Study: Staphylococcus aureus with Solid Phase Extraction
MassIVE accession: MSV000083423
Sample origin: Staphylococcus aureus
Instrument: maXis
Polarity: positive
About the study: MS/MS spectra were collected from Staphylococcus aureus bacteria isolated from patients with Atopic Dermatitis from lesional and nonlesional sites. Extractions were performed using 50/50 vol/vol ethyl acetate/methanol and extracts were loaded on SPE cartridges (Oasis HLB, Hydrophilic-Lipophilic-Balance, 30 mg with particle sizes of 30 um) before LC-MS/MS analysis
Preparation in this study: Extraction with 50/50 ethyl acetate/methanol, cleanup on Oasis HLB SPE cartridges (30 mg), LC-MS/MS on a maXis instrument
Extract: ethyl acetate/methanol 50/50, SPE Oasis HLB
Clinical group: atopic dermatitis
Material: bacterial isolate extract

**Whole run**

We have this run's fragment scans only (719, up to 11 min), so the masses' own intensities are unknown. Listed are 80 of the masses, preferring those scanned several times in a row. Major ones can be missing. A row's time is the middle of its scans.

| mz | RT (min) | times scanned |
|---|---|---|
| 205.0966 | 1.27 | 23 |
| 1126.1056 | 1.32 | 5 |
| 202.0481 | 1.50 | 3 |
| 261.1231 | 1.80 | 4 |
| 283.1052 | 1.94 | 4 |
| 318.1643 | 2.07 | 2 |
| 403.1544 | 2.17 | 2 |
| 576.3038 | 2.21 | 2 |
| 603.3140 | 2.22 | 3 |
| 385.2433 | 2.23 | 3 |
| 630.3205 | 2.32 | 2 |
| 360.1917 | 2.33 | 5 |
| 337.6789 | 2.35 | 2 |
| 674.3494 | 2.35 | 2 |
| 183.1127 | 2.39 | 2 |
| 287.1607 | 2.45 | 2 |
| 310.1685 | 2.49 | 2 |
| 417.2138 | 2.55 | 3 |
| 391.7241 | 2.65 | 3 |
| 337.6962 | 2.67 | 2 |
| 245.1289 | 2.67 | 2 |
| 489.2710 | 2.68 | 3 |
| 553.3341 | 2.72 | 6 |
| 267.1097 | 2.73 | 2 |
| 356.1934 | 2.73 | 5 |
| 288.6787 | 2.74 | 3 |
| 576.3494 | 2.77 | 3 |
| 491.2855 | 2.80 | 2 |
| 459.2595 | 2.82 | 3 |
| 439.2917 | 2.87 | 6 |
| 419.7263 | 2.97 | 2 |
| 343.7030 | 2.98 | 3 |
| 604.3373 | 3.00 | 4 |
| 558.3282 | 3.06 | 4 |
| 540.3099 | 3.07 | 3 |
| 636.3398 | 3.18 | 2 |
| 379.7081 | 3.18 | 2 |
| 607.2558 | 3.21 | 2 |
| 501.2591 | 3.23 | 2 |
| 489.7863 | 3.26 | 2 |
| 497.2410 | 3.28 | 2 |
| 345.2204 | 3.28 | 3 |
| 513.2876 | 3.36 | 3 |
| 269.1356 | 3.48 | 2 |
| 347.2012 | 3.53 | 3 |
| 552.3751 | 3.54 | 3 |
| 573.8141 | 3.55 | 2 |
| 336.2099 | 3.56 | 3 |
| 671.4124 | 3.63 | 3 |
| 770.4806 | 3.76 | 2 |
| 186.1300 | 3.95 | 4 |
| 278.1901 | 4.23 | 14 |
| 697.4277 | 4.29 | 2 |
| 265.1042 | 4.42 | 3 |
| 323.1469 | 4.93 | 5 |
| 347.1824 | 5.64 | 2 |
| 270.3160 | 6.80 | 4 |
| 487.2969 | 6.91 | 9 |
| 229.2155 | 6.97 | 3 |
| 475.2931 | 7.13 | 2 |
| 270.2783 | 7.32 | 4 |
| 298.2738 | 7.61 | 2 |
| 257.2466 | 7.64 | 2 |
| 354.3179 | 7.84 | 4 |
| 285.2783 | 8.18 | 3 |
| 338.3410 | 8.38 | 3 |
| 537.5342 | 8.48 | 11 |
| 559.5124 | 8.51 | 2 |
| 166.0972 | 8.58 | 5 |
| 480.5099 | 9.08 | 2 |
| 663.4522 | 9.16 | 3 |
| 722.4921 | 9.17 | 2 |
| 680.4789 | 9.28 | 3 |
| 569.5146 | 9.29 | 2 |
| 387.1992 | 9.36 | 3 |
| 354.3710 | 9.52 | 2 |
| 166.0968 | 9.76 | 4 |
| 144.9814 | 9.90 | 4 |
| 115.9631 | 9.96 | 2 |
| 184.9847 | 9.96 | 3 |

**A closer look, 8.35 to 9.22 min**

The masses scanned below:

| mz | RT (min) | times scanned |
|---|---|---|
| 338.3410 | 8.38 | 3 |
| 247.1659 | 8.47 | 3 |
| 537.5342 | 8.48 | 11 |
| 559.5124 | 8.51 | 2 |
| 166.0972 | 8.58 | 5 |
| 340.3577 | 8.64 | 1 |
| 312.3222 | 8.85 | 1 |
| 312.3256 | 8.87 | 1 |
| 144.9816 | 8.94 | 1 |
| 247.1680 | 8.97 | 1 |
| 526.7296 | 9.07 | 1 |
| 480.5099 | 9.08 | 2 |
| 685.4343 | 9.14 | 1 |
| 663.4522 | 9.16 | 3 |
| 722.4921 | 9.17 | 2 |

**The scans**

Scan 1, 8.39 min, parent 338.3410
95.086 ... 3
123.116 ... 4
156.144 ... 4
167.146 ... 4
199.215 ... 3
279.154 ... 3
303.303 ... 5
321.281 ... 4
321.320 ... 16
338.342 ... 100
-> Tentative composition C22H44NO+.

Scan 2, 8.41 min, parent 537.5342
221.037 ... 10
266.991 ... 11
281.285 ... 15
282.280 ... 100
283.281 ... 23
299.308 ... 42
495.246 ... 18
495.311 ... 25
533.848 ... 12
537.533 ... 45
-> Tentative composition C34H69N2O2+. (p = 0.57).
Fragment ions:
- 281.285: C19H37O+
- 282.280: C18H36NO+
- 299.308: C18H39N2O+
- 537.533: C34H69N2O2+ precursor
Candidates for C34H68N2O2 [M+H]+, with the chance of each:
- 0.38 N-[2-(hexadecanoylamino)ethyl]hexadecanamide, CCCCCCCCCCCCCCCC(=O)NCCNC(=O)CCCCCCCCCCCCCCC
- 0.62 none of these

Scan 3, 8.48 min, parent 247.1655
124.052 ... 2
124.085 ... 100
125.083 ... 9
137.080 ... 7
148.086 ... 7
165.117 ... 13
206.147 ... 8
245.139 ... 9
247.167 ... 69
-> Tentative composition C12H19N6+. (p = 0.74).
Fragment ions:
- 124.085: C6H10N3+
- 125.083: C5H9N4+
- 137.080: C6H9N4+
- 148.086: C8H10N3+ (C4H9N3 lost)
- 247.167: C12H19N6+ precursor

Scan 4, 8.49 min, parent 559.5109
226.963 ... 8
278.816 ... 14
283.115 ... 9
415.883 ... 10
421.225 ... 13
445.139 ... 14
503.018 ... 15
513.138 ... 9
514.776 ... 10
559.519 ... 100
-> Tentative composition C34H68N2NaO2+. This ion alone may not settle the call.

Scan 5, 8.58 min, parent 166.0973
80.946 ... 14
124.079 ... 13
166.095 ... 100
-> The ion is C8H12N3O+. This scan alone may not settle the call.

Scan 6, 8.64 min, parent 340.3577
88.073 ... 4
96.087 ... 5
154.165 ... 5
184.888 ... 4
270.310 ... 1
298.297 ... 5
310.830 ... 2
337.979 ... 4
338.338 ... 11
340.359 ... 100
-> The ion is C22H46NO+. This scan alone may not settle the call.

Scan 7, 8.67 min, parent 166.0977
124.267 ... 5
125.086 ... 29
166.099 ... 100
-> Tentative composition C8H12N3O+. This scan alone may not settle the call.

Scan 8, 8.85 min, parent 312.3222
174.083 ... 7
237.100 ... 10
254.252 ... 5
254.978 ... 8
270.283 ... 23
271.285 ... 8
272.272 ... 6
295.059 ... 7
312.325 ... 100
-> Tentative composition C20H42NO+. This scan alone may not settle the call.

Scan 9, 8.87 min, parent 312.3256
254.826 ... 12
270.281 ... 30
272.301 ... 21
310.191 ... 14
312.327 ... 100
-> Tentative composition C20H42NO+.

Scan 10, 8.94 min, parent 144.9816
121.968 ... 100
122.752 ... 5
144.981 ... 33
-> Tentative composition C5H2N2NaS+. This scan alone may not settle the call. Some main peaks are unassigned, so the spectrum may be mixed.

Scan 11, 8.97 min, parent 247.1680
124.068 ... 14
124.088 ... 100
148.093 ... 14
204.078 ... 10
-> Tentative composition C12H19N6+. This scan alone may not settle the call. (p = 0.90).
Fragment ions:
- 124.088: C6H10N3+

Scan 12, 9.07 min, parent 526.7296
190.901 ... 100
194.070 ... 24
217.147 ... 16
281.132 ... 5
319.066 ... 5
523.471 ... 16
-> Reads as inorganic or metal-containing ion. This scan alone may not settle the call. (p = 0.73)

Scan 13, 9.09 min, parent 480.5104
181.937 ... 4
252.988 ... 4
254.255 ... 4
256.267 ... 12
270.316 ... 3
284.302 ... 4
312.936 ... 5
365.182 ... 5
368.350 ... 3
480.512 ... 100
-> Tentative composition C32H66NO+. This scan alone may not settle the call.

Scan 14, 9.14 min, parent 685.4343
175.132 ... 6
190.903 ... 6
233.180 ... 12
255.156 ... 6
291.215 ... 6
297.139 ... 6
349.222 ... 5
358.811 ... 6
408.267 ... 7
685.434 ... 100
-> Tentative composition C42H63NaO4P+. This ion alone may not settle the call.

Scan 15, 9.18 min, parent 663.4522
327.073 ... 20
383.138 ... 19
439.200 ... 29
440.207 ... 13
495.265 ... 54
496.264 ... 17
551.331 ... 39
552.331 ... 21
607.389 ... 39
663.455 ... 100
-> [M+H]+, C42H63O4P, CC(C)(C)c1ccc(OP(=O)(Oc2ccc(C(C)(C)C)cc2C(C)(C)C)Oc2ccc(C(C)(C)C)cc2C(C)(C)C)c(C(C)(C)C)c1, Tris(2,4-di-tert-butylphenyl)phosphate [level 2]. Compound class: Organic phosphoric acids and derivatives.
Fragment ions:
- 383.138: C22H24O4P+
- 439.200: C26H32O4P+
- 495.265: C30H40O4P+
- 551.331: C34H48O4P+
- 607.389: C38H56O4P+ (C4H8 lost)
- 663.455: C42H64O4P+ precursor

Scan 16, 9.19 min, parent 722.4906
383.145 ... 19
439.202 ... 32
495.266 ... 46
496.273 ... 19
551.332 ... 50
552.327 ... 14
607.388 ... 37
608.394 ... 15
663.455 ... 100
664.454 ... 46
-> Tentative composition C44H69NO5P+. (p = 0.58).
Fragment ions:
- 439.202: C26H32O4P+
- 495.266: C30H40O4P+
- 551.332: C34H48O4P+
- 552.327: C33H47NO4P+
- 607.388: C38H56O4P+
- 663.455: C42H64O4P+ (C2H5NO lost)

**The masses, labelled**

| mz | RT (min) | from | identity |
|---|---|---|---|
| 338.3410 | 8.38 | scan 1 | tentatively C22H44NO+ |
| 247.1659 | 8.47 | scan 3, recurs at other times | tentatively C12H19N6+ (perhaps background, or a peak's tail) |
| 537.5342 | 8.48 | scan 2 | tentatively C34H69N2O2+ |
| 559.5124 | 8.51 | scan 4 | tentatively C34H68N2NaO2+ |
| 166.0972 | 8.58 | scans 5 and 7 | probably C8H12N3O+ |
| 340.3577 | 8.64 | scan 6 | probably C22H46NO+ |
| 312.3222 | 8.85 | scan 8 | tentatively C20H42NO+ |
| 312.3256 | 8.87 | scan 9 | tentatively C20H42NO+ |
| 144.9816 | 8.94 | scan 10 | tentatively C5H2N2NaS+ (the spectrum may be mixed) |
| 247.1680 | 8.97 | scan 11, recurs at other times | tentatively C12H19N6+ (perhaps background, or a peak's tail) |
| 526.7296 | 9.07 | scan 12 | probably an inorganic or metal-containing ion |
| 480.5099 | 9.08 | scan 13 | tentatively C32H66NO+ |
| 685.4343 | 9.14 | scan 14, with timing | probably [M+Na]+ of the molecule that gives 663.4522 (putatively Tris(2,4-di-tert-butylphenyl)phosphate), usually a lab contaminant |
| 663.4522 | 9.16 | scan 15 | putatively Tris(2,4-di-tert-butylphenyl)phosphate, C42H63O4P [M+H]+, usually a lab contaminant |
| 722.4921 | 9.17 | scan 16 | tentatively C44H69NO5P+ |

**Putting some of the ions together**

- At 9.16 min, 2 masses probably come from one molecule, putatively Tris(2,4-di-tert-butylphenyl)phosphate (C42H63O4P), usually a lab contaminant: 663.4522 [M+H]+ and 685.4343 [M+Na]+.